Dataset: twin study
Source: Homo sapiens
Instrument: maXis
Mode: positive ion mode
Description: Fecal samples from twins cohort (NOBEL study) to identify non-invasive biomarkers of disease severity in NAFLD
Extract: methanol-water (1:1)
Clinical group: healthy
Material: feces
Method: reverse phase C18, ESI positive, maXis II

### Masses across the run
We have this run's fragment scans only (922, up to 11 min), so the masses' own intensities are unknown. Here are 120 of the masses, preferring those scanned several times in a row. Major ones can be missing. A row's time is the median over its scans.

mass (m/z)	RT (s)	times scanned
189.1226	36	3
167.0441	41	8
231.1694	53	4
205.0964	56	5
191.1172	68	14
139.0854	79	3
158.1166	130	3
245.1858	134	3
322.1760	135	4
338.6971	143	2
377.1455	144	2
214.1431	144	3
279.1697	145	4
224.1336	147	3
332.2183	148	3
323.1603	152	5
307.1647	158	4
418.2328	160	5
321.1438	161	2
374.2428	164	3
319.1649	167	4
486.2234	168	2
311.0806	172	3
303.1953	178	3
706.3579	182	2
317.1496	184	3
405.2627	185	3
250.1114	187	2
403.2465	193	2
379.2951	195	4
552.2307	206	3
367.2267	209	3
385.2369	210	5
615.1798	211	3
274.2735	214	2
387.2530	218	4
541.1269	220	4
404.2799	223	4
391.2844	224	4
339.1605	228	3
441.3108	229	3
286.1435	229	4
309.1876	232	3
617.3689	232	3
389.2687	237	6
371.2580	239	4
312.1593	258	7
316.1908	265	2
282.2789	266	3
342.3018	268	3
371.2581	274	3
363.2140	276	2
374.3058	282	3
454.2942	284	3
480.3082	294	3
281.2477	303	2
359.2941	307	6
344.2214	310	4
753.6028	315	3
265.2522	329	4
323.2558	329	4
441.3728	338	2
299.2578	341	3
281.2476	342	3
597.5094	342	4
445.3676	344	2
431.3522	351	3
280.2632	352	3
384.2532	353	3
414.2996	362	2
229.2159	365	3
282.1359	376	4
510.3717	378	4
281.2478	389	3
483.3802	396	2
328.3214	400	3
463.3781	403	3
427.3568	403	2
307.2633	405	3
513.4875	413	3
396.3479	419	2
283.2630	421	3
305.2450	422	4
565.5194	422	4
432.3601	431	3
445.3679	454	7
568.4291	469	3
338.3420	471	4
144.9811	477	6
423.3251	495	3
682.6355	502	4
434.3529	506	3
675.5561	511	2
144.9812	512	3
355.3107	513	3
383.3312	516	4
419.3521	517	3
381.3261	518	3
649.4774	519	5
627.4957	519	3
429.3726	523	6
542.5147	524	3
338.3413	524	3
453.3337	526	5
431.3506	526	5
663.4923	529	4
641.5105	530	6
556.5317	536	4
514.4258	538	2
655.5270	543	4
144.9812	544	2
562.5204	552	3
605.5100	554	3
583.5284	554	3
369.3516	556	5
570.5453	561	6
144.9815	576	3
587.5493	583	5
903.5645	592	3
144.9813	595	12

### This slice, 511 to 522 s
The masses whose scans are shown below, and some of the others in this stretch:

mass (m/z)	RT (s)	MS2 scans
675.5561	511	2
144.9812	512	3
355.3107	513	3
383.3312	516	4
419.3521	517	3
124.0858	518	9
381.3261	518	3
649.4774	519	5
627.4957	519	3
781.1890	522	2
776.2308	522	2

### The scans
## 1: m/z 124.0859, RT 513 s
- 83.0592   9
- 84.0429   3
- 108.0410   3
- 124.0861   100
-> Ion formula C6H10N3+; adduct and structure open. This scan alone may not settle the call. Confidence 0.97.
Assigned peaks:
m/z 83.0592 C4H7N2+ loss of C2H3N
m/z 124.0861 C6H10N3+ precursor

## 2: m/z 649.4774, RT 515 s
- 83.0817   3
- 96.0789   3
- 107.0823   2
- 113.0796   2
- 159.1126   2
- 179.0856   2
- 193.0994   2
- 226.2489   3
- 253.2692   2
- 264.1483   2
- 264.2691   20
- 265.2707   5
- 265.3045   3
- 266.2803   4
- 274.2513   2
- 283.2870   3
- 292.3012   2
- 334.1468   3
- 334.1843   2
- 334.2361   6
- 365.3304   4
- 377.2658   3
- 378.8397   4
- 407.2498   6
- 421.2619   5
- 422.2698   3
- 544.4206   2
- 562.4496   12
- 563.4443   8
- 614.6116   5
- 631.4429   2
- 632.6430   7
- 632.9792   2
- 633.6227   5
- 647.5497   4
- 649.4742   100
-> Ion formula probably C35H66N2NaO7+. Another ion of the same compound would help confirm this.

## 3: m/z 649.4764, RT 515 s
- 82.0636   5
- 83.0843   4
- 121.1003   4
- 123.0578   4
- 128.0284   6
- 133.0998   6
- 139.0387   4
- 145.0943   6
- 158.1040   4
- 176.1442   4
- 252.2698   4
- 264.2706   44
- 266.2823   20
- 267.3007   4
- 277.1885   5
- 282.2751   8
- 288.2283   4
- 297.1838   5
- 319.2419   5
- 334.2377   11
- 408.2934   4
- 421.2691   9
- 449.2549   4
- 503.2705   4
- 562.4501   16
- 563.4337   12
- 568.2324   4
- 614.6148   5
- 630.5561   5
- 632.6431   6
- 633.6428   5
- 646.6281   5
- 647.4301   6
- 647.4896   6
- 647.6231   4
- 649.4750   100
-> Ion formula probably C35H66N2NaO7+. Another ion of the same compound would help confirm this.

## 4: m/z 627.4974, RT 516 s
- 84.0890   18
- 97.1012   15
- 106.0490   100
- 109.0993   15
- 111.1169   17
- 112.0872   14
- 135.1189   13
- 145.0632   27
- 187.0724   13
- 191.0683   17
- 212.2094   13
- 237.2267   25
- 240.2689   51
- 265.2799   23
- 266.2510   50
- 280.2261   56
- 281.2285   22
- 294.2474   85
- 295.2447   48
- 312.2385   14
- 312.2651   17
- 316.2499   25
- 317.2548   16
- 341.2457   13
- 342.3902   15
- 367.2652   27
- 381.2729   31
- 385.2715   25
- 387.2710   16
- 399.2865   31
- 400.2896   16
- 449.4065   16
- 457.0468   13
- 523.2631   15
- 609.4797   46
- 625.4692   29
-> Ion formula probably C35H67N2O7+. This scan alone may not settle the call.

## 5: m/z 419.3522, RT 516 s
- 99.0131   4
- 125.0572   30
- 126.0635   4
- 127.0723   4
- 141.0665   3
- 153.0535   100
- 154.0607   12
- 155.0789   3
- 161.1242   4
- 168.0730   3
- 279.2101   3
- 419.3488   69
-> Ion C27H47O3+, likely [M+H]+ of C27H46O3; structure open. This scan alone may not settle the call. Confidence 0.71.
Assigned peaks:
m/z 153.0535 C8H9O3+
m/z 419.3488 C27H47O3+ precursor

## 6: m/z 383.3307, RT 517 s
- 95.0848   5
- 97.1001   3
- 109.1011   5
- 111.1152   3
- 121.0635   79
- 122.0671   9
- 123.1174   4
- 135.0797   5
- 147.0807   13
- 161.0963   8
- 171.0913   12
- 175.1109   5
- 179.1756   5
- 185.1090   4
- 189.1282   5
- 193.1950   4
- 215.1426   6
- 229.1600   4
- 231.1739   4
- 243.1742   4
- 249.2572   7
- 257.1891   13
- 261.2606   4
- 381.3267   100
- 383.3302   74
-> Ion formula probably C27H43O+. This scan alone may not settle the call.

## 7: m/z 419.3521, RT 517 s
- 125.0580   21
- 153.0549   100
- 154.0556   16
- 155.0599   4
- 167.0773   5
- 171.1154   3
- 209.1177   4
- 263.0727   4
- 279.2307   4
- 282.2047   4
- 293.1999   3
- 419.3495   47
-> Ion C27H47O3+, likely [M+H]+ of C27H46O3; structure open. This scan alone may not settle the call. Confidence 0.71.
Assigned peaks:
m/z 153.0549 C8H9O3+
m/z 279.2307 C18H31O2+
m/z 419.3495 C27H47O3+ precursor

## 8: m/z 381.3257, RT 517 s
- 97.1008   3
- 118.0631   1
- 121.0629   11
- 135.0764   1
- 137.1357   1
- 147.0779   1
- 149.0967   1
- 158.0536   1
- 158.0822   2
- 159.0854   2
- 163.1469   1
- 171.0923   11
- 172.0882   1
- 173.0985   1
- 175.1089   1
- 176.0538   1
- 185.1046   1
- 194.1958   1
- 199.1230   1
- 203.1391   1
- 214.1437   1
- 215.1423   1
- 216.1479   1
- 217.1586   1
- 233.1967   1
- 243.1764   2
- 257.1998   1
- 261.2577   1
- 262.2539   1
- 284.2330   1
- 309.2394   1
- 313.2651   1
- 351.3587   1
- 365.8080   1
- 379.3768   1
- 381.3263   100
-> Ion formula probably C26H41N2+. This scan alone may not settle the call.

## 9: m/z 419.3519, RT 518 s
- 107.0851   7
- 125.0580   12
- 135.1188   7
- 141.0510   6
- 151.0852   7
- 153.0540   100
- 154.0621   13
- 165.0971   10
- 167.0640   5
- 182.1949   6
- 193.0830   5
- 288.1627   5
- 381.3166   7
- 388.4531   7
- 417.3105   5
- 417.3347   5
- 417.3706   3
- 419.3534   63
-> Ion formula probably C27H47O3+. This scan alone may not settle the call. Confidence 0.81.
Assigned peaks:
m/z 107.0851 C8H11+
m/z 153.0540 C8H9O3+
m/z 154.0621 C8H10O3+•
m/z 419.3534 C27H47O3+ precursor

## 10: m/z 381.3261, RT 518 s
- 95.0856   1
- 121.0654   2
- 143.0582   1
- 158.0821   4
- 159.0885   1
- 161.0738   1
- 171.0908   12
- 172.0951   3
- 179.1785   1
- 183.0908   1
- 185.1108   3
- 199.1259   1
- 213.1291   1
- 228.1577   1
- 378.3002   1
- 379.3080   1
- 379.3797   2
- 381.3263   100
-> Ion formula probably C26H41N2+. This scan alone may not settle the call.

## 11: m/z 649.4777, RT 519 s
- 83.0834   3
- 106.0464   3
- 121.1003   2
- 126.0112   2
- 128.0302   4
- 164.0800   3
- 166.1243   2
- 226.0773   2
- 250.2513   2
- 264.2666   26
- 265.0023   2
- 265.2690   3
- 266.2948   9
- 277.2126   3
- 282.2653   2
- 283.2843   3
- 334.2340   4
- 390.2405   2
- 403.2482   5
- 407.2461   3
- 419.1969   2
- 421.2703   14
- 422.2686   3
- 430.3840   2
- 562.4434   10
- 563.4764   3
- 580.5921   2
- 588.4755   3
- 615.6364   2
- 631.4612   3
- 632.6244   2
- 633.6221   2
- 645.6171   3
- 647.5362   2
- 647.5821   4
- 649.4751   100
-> [M+Na]+ of C35H66N2O7; a weak lead is NAGlySer 14:0/16:0, CCCCCCCCCCCCCC(=O)OC(CCCCCCCC)CCCCCCC(=O)NCC(=O)NC(CO)C(=O)O or something close to it. Another ion of the same compound would help confirm this. Confidence 0.69.
Assigned peaks:
m/z 121.1003 C9H13+
m/z 250.2513 C17H32N+
m/z 334.2340 C18H33NNaO3+
m/z 631.4612 C35H64N2NaO6+ loss of H2O
m/z 649.4751 C35H66N2NaO7+ precursor

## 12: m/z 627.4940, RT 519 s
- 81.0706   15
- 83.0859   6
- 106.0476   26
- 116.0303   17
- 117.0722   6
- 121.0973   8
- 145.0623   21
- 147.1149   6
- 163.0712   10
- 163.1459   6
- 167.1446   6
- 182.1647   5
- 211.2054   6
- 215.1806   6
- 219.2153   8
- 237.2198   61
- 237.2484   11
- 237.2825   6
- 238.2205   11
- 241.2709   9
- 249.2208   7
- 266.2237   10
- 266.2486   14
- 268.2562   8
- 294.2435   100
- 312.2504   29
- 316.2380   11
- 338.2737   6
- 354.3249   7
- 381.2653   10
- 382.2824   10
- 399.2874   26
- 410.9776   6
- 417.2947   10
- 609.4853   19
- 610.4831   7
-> Appears at about the same time as scan 11, and the two masses fit one molecule, C35H66N2O7, as [M+Na]+ there and [M+H]+ here. [M+H]+ of C35H66N2O7; probably NAGlySer 14:0/16:0, CCCCCCCCCCCCCC(=O)OC(CCCCCCCC)CCCCCCC(=O)NCC(=O)NC(CO)C(=O)O or a near isomer. Confidence 0.74. Likely class: Carboxylic acids and derivatives.
Assigned peaks:
m/z 81.0706 C6H9+
m/z 83.0859 C6H11+
m/z 121.0973 C4H13N2O2+
m/z 163.0712 C5H11N2O4+
m/z 211.2054 C14H27O+
m/z 237.2198 C16H29O+
m/z 249.2208 C17H29O+
m/z 266.2486 C17H32NO+
m/z 294.2435 C18H32NO2+
m/z 312.2504 C18H34NO3+
m/z 316.2380 C21H32O2+•
m/z 417.2947 C21H41N2O6+
m/z 609.4853 C35H65N2O6+ loss of H2O
Structure candidates for C35H66N2O7 [M+H]+, most likely first:
NAGlySer 14:0/16:0, CCCCCCCCCCCCCC(=O)OC(CCCCCCCC)CCCCCCC(=O)NCC(=O)NC(CO)C(=O)O: 45%
CCCCCCCCCCCCCCCCCCCC(=O)OC(CCC)CCCCCC(=O)NCC(=O)NC(CO)C(=O)O: 5%
CCCCCCCCCCCCCCCCCCC(=O)OC(CCCC)CCCCCC(=O)NCC(=O)NC(CO)C(=O)O: 4%
CCCCCCCCCCCC(CCCCCCCC(=O)NCC(=O)NC(CO)C(=O)O)OC(=O)CCCCCCCCC: 3%
other: 43%

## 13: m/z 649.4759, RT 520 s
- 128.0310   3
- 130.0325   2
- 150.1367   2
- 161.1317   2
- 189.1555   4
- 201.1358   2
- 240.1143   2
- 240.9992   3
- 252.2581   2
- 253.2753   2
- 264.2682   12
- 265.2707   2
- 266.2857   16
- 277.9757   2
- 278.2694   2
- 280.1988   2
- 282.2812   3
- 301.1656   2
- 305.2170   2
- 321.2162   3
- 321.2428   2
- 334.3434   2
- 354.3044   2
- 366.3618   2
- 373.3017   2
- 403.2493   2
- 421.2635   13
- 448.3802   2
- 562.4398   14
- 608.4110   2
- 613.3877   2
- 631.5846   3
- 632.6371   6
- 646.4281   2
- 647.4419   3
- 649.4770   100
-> Appears at about the same time as scan 12, and together they fit one molecule, C35H66N2O7, as [M+H]+ there and [M+Na]+ here. That would make the ion C35H66N2NaO7+.
Assigned peaks:
m/z 128.0310 C3H7NNaO3+
m/z 161.1317 C12H17+
m/z 201.1358 C11H18N2Na+
m/z 240.1143 C16H16O2+•
m/z 264.2682 C18H34N+
m/z 305.2170 C16H30N2NaO2+
m/z 321.2428 C20H33O3+
m/z 334.3434 C21H45NNa+
m/z 421.2635 C21H38N2NaO5+
m/z 562.4398 C32H61NNaO5+ loss of C3H5NO2
m/z 649.4770 C35H66N2NaO7+ precursor

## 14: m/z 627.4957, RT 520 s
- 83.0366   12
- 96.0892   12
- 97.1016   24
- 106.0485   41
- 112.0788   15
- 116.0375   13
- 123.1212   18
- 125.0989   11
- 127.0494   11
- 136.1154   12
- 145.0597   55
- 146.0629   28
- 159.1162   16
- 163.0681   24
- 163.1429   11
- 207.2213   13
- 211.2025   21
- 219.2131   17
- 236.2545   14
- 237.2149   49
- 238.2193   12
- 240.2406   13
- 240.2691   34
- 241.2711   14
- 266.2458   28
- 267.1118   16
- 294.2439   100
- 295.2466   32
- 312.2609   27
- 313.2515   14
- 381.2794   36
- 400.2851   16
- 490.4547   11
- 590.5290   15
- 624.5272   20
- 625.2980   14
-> Appears at about the same time as scan 11, and together they fit one molecule, C35H66N2O7, as [M+Na]+ there and [M+H]+ here. That would make the ion C35H67N2O7+.

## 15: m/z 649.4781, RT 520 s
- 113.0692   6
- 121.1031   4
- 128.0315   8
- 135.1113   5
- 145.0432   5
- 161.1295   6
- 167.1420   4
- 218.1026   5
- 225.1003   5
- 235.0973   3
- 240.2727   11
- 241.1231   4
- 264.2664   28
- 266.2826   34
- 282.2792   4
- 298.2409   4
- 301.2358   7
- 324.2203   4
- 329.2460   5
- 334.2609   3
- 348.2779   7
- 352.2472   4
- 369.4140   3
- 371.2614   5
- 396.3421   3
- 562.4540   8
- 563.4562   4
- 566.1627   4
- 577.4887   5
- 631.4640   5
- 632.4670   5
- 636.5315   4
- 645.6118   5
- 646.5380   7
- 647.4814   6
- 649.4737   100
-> Elutes with scan 12, and together they fit one molecule, C35H66N2O7, as [M+H]+ there and [M+Na]+ here. [M+Na]+ of C35H66N2O7; a weak lead is NAGlySer 14:0/16:0, CCCCCCCCCCCCCC(=O)OC(CCCCCCCC)CCCCCCC(=O)NCC(=O)NC(CO)C(=O)O or something close to it. Another ion of the same compound would help confirm this. Confidence 0.65.
Assigned peaks:
m/z 128.0315 C3H7NNaO3+
m/z 135.1113 C5H15N2O2+
m/z 167.1420 C11H19O+
m/z 218.1026 C9H16NO5+
m/z 266.2826 C18H36N+
m/z 282.2792 C18H36NO+
m/z 298.2409 C20H30N2+•
m/z 301.2358 C17H33O4+
m/z 324.2203 C21H28N2O+•
m/z 352.2472 C20H34NO4+
m/z 396.3421 C22H47NNaO3+
m/z 631.4640 C35H64N2NaO6+ loss of H2O
m/z 649.4737 C35H66N2NaO7+ precursor

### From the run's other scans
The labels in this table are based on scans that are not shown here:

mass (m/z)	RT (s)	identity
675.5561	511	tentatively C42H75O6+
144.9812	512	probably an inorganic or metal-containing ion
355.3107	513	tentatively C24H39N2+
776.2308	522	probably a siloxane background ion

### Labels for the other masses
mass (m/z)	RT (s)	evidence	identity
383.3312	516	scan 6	tentatively C27H43O+
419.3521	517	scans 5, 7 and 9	probably C27H46O3 [M+H]+
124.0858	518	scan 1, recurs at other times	probably C6H10N3+ (perhaps background, or a peak's tail)
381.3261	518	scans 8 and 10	tentatively C26H41N2+
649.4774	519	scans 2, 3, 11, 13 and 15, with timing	probably [M+Na]+ of the molecule that gives 627.4957 (likely NAGlySer 14:0/16:0 or an isomer)
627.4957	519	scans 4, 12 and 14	likely NAGlySer 14:0/16:0 or an isomer, C35H66N2O7 [M+H]+
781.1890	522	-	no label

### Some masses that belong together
- At 519 s, 2 masses probably come from one molecule, likely NAGlySer 14:0/16:0 or an isomer (C35H66N2O7): 627.4957 [M+H]+ and 649.4774 [M+Na]+.